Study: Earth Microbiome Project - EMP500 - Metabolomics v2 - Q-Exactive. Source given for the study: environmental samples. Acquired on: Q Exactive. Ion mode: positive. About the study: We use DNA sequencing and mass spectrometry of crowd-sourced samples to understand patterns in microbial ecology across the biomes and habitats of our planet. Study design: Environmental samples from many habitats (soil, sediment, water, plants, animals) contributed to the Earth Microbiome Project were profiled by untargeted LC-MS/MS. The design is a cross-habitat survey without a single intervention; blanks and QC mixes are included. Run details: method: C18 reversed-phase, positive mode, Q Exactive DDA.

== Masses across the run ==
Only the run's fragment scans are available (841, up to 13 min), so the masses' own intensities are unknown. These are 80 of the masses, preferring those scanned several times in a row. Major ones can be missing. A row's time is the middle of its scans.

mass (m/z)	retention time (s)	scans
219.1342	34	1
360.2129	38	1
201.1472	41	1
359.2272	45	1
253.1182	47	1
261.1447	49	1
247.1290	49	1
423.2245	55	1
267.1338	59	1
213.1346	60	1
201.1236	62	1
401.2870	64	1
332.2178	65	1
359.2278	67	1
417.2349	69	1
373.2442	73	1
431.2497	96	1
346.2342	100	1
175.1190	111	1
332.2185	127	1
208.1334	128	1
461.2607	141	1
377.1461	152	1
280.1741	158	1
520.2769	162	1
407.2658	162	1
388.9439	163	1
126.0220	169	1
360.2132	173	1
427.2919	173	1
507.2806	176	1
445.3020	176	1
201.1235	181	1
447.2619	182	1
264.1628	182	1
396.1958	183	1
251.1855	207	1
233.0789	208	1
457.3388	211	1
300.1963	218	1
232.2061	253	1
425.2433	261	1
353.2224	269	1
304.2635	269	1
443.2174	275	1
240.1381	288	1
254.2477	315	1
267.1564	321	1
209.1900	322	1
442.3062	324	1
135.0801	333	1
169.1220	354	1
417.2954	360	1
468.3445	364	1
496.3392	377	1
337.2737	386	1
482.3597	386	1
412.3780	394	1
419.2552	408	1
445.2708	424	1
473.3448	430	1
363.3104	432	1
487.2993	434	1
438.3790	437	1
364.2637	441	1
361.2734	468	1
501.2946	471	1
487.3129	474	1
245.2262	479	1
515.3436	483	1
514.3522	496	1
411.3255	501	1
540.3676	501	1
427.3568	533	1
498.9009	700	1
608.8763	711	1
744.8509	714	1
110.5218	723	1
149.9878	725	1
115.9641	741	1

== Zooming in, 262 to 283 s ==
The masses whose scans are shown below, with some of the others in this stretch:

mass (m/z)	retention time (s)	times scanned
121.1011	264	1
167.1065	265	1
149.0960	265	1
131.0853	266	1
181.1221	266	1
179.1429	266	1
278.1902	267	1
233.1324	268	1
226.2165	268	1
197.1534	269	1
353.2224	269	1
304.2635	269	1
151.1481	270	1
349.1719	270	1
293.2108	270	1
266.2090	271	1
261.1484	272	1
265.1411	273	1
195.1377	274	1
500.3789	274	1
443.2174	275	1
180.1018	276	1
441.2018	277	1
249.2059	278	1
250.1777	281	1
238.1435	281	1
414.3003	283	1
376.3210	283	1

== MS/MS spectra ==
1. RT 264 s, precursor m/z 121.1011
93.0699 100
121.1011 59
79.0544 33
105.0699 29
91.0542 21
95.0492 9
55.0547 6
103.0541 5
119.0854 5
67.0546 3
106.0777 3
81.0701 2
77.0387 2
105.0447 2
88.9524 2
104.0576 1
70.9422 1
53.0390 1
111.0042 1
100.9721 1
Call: Ion formula C9H13+; adduct and structure open.
Peak assignments:
- m/z 55.0547 C4H7+ (loss of C5H6)
- m/z 79.0544 C6H7+ (loss of C3H6)
- m/z 91.0542 C7H7+ (loss of C2H6)
- m/z 93.0699 C7H9+ (loss of C2H4)
- m/z 105.0699 C8H9+ (loss of CH4)
- m/z 121.1011 precursor

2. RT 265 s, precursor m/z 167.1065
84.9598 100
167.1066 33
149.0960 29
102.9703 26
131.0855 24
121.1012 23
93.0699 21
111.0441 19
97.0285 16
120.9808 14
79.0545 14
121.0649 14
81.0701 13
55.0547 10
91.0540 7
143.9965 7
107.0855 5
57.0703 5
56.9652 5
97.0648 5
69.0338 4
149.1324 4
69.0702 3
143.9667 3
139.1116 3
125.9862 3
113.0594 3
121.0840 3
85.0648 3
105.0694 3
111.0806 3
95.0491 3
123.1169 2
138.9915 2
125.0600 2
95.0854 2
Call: Ion formula C10H15O2+; adduct and structure open.
Peak assignments:
- m/z 55.0547 C4H7+
- m/z 57.0703 C4H9+
- m/z 69.0338 C4H5O+ (loss of C6H10O)
- m/z 79.0545 C6H7+ (loss of C4H8O2)
- m/z 81.0701 C6H9+ (loss of C4H6O2)
- m/z 91.0540 C7H7+ (loss of C3H8O2)
- m/z 93.0699 C7H9+ (loss of C3H6O2)
- m/z 97.0285 C5H5O2+ (loss of C5H10)
- m/z 97.0648 C6H9O+ (loss of C4H6O)
- m/z 107.0855 C8H11+ (loss of C2H4O2)
- m/z 111.0441 C6H7O2+ (loss of C4H8)
- m/z 121.0649 C8H9O+ (loss of C2H6O)
- m/z 121.1012 C9H13+ (loss of CH2O2)
- m/z 131.0855 C10H11+ (loss of 2 H2O)
- m/z 149.0960 C10H13O+ (loss of H2O)
- m/z 167.1066 precursor

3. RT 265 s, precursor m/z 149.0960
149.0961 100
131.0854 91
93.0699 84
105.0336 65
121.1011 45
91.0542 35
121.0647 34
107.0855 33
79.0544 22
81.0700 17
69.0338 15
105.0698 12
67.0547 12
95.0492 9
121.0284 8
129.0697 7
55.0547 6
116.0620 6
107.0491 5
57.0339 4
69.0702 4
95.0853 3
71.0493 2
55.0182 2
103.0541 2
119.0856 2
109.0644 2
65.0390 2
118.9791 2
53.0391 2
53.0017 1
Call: Ion formula C10H13O+; adduct and structure open.
Peak assignments:
- m/z 55.0547 C4H7+ (loss of C6H6O)
- m/z 57.0339 C3H5O+ (loss of C7H8)
- m/z 67.0547 C5H7+ (loss of C5H6O)
- m/z 69.0338 C4H5O+ (loss of C6H8)
- m/z 69.0702 C5H9+ (loss of C5H4O)
- m/z 79.0544 C6H7+ (loss of C4H6O)
- m/z 81.0700 C6H9+ (loss of C4H4O)
- m/z 91.0542 C7H7+ (loss of C3H6O)
- m/z 93.0699 C7H9+ (loss of C3H4O)
- m/z 95.0492 C6H7O+ (loss of C4H6)
- m/z 105.0336 C7H5O+ (loss of C3H8)
- m/z 105.0698 C8H9+ (loss of C2H4O)
- m/z 107.0491 C7H7O+ (loss of C3H6)
- m/z 107.0855 C8H11+ (loss of C2H2O)
- m/z 121.0647 C8H9O+ (loss of C2H4)
- m/z 121.1011 C9H13+ (loss of CO)
- m/z 131.0854 C10H11+ (loss of H2O)
- m/z 149.0961 precursor

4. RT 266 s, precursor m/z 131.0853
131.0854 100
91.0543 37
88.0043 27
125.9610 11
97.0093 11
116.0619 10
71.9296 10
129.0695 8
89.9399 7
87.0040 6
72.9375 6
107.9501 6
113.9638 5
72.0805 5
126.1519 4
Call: Ion formula probably C10H11+.

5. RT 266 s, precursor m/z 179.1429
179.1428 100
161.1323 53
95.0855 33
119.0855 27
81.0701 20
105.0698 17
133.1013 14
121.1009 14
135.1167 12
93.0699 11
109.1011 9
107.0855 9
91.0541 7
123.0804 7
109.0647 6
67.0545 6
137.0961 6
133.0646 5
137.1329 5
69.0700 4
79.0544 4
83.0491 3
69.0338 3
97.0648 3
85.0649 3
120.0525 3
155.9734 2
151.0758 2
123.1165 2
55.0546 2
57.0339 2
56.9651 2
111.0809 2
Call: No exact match. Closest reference: 10-Hydroxydecanoic acid, O=C(O)CCCCCCCCCO ([M+H-2H2O]+ 153.1274), shifted by +26.0157 (+C2H2). That gives C12H19O+. Suggests C2H2 more (two carbons and a double bond). The link is tentative.
Peak assignments:
- m/z 55.0546 C4H7+
- m/z 57.0339 C3H5O+
- m/z 67.0545 C5H7+
- m/z 69.0338 C4H5O+
- m/z 69.0700 C5H9+
- m/z 79.0544 C6H7+
- m/z 81.0701 C6H9+ (loss of C6H10O)
- m/z 83.0491 C5H7O+ (loss of C7H12)
- m/z 85.0649 C5H9O+ (loss of C7H10)
- m/z 91.0541 C7H7+ (loss of C5H12O)
- m/z 93.0699 C7H9+ (loss of C5H10O)
- m/z 95.0855 C7H11+ (loss of C5H8O)
- m/z 97.0648 C6H9O+ (loss of C6H10)
- m/z 105.0698 C8H9+ (loss of C4H10O)
- m/z 107.0855 C8H11+ (loss of C4H8O)
- m/z 109.0647 C7H9O+ (loss of C5H10)
- m/z 109.1011 C8H13+ (loss of C4H6O)
- m/z 111.0809 C7H11O+ (loss of C5H8)
- m/z 119.0855 C9H11+ (loss of C3H8O)
- m/z 121.1009 C9H13+ (loss of C3H6O)
- m/z 123.0804 C8H11O+ (loss of C4H8)
- m/z 133.1013 C10H13+ (loss of C2H6O)
- m/z 135.1167 C10H15+ (loss of C2H4O)
- m/z 137.0961 C9H13O+ (loss of C3H6)
- m/z 137.1329 C10H17+ (loss of C2H2O)
- m/z 161.1323 C12H17+ (loss of H2O)
- m/z 179.1428 precursor

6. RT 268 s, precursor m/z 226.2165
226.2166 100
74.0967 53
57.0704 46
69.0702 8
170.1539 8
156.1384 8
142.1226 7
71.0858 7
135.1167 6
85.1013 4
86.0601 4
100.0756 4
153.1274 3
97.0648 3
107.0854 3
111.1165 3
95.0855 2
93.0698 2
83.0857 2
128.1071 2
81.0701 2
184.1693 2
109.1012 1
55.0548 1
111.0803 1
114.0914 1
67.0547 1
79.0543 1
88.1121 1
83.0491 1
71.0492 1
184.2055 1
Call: A weak lead: FA 10:1 amide of isobutylamine, C14H27NO, [M+H]+.
Peak assignments:
- m/z 57.0704 C4H9+
- m/z 69.0702 C5H9+
- m/z 71.0858 C5H11+
- m/z 74.0967 C4H12N+
- m/z 85.1013 C6H13+
- m/z 86.0601 C4H8NO+
- m/z 93.0698 C7H9+
- m/z 95.0855 C7H11+
- m/z 97.0648 C6H9O+
- m/z 100.0756 C5H10NO+
- m/z 107.0854 C8H11+
- m/z 111.1165 C8H15+
- m/z 142.1226 C8H16NO+ (loss of C6H12)
- m/z 153.1274 C10H17O+ (loss of C4H11N)
- m/z 156.1384 C9H18NO+ (loss of C5H10)
- m/z 170.1539 C10H20NO+ (loss of C4H8)
- m/z 226.2166 precursor

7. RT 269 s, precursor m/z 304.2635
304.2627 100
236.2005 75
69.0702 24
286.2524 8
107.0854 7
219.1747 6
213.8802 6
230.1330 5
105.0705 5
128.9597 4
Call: C20H34NO+; most likely C20H33NO as [M+H]+. No structure assigned.
Peak assignments:
- m/z 69.0702 C5H9+
- m/z 105.0705 C8H9+
- m/z 107.0854 C8H11+
- m/z 219.1747 C15H23O+ (loss of C5H11N)
- m/z 236.2005 C15H26NO+ (loss of C5H8)
- m/z 286.2524 C20H32N+ (loss of H2O)
- m/z 304.2627 precursor

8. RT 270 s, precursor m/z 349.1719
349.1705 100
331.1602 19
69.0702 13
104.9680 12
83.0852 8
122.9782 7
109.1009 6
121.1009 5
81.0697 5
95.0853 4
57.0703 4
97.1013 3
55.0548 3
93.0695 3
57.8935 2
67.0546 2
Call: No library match. No formula scored well. Mass differences fit H2O to 331.1602. Fragments with one fitting formula: 121.1009 C9H13+, 109.1009 C8H13+, 97.1013 C7H13+, 95.0853 C7H11+, 93.0695 C7H9+, 83.0852 C6H11+, 81.0697 C6H9+, 69.0702 C5H9+, 67.0546 C5H7+, 57.0703 C4H9+, 55.0548 C4H7+.

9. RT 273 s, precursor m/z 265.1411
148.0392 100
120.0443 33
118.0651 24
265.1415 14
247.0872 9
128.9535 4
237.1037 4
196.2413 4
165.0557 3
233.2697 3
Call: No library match. No formula scored well. Fragments with one fitting formula: 118.0651 C8H8N+.

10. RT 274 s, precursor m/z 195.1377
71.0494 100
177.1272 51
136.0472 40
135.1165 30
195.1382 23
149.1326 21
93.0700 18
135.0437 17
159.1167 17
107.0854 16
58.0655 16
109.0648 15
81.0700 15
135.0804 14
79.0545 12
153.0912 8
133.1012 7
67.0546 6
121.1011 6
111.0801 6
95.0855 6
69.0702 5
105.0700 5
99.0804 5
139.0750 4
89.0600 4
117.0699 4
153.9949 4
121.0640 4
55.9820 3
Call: C12H19O2+; most likely C12H18O2 as [M+H]+. No structure assigned.
Possible structures for C12H18O2 [M+H]+ (probability):
- Sedanolide, CCCCC1OC(=O)C2=CCCCC21, p=0.16
- something else, p=0.84
Peak assignments:
- m/z 67.0546 C5H7+
- m/z 69.0702 C5H9+
- m/z 71.0494 C4H7O+
- m/z 79.0545 C6H7+
- m/z 81.0700 C6H9+
- m/z 93.0700 C7H9+
- m/z 95.0855 C7H11+
- m/z 99.0804 C6H11O+ (loss of C6H8O)
- m/z 105.0700 C8H9+ (loss of C4H10O2)
- m/z 107.0854 C8H11+ (loss of C4H8O2)
- m/z 109.0648 C7H9O+ (loss of C5H10O)
- m/z 111.0801 C7H11O+ (loss of C5H8O)
- m/z 121.1011 C9H13+ (loss of C3H6O2)
- m/z 133.1012 C10H13+ (loss of C2H6O2)
- m/z 135.0804 C9H11O+ (loss of C3H8O)
- m/z 135.1165 C10H15+ (loss of C2H4O2)
- m/z 139.0750 C8H11O2+ (loss of C4H8)
- m/z 149.1326 C11H17+ (loss of CH2O2)
- m/z 153.0912 C9H13O2+ (loss of C3H6)
- m/z 159.1167 C12H15+ (loss of 2 H2O)
- m/z 177.1272 C12H17O+ (loss of H2O)
- m/z 195.1382 precursor

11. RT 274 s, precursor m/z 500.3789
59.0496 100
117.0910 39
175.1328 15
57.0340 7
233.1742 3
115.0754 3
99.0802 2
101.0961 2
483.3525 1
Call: Likely PPG (8), CC(O)COC(C)COC(C)COC(C)COC(C)COC(C)COC(C)COC(C)CO (C24H50O9, [M+NH4]+). Class: Organooxygen compounds.
Possible structures for C24H50O9 [M+NH4]+ (probability):
- PPG (8), CC(O)COC(C)COC(C)COC(C)COC(C)COC(C)COC(C)COC(C)CO, p=0.72
- CC(O)COC(C)COC(C)COC(C)COCC(C)OCC(C)OCC(C)OCC(C)O, p=0.06
- something else, p=0.22
Peak assignments:
- m/z 57.0340 C3H5O+
- m/z 59.0496 C3H7O+
- m/z 117.0910 C6H13O2+
- m/z 175.1328 C9H19O3+

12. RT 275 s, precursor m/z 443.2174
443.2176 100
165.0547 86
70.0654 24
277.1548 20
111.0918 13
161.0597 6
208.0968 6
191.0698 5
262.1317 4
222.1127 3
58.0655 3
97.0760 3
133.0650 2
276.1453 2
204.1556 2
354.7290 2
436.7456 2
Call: Ion formula C24H31N2O6+; adduct and structure open. Class: Benzodioxoles.
Peak assignments:
- m/z 70.0654 C4H8N+
- m/z 111.0918 C6H11N2+
- m/z 161.0597 C10H9O2+
- m/z 165.0547 C9H9O3+
- m/z 191.0698 C11H11O3+
- m/z 208.0968 C11H14NO3+
- m/z 277.1548 C15H21N2O3+
- m/z 443.2176 precursor

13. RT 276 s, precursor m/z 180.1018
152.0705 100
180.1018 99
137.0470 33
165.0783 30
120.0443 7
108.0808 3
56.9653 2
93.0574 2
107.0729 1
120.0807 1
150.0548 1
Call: Tentatively ethyl 4-(methylamino)benzoate, CCOC(=O)c1ccc(NC)cc1 (C10H13NO2, [M+H]+). Class: Benzene and substituted derivatives.
Possible structures for C10H13NO2 [M+H]+ (probability):
- ethyl 4-(methylamino)benzoate, CCOC(=O)c1ccc(NC)cc1, p=0.54
- something else, p=0.46
Peak assignments:
- m/z 120.0443 C7H6NO+ (loss of C3H8O)
- m/z 137.0470 C7H7NO2+•
- m/z 152.0705 C8H10NO2+ (loss of C2H4)
- m/z 165.0783 C9H11NO2+•
- m/z 180.1018 precursor

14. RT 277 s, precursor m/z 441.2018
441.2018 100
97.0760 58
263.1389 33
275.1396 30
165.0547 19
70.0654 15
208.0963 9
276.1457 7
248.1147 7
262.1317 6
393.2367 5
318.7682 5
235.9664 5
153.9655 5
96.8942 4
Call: Ion formula probably C24H29N2O6+.
Peak assignments:
- m/z 70.0654 C4H8N+
- m/z 97.0760 C5H9N2+
- m/z 165.0547 C9H9O3+
- m/z 208.0963 C11H14NO3+
- m/z 248.1147 C13H16N2O3+•
- m/z 263.1389 C14H19N2O3+
- m/z 275.1396 C15H19N2O3+
- m/z 441.2018 precursor

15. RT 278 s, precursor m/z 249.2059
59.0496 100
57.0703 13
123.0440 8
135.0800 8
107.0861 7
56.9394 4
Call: Ion formula probably C13H29O4+.
Possible structures for C13H28O4 [M+H]+ (probability):
- Tripropylene glycol butyl ether, CCCCOC(CC)OC(C)COC(O)CC, p=0.11
- Tri(propylene glycol) butyl ether, CCCCOCC(C)OCC(C)OCC(C)O, p=0.06
- 1-[1-(2-butoxypropoxy)propan-2-yloxy]propan-2-ol, CCCCOC(C)COCC(C)OCC(C)O, p=0.04
- something else, p=0.79
Peak assignments:
- m/z 57.0703 C4H9+
- m/z 59.0496 C3H7O+
- m/z 107.0861 C8H11+

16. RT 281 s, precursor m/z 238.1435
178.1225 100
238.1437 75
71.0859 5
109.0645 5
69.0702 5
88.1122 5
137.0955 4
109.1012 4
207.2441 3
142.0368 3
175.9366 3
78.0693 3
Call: C13H20NO3+; most likely C13H19NO3 as [M+H]+. No structure assigned.
Peak assignments:
- m/z 69.0702 C5H9+
- m/z 71.0859 C5H11+
- m/z 88.1122 C5H14N+
- m/z 109.0645 C7H9O+
- m/z 137.0955 C9H13O+
- m/z 178.1225 C11H16NO+ (loss of C2H4O2)
- m/z 238.1437 precursor

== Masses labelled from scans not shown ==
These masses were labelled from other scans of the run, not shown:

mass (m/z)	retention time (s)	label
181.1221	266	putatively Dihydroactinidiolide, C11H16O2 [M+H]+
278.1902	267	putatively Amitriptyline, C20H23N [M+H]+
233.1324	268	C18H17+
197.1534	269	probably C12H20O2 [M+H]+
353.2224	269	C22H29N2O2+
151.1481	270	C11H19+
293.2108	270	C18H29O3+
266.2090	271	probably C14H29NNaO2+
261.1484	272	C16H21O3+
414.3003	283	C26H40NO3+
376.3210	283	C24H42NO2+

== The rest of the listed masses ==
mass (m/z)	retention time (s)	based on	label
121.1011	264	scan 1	C9H13+
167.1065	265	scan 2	C10H15O2+
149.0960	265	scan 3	C10H13O+
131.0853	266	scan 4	tentatively C10H11+
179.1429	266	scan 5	C12H19O+
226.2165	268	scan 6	tentatively FA 10:1 amide of isobutylamine, C14H27NO [M+H]+
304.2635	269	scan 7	probably C20H33NO [M+H]+
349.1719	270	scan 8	no label
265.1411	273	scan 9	no label
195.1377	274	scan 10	probably C12H18O2 [M+H]+
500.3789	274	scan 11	likely PPG (8), C24H50O9 [M+NH4]+, usually a lab contaminant
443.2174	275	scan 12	C24H31N2O6+
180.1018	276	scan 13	tentatively ethyl 4-(methylamino)benzoate, C10H13NO2 [M+H]+
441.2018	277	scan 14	tentatively C24H29N2O6+
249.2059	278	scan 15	tentatively C13H29O4+
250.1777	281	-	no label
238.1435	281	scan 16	probably C13H19NO3 [M+H]+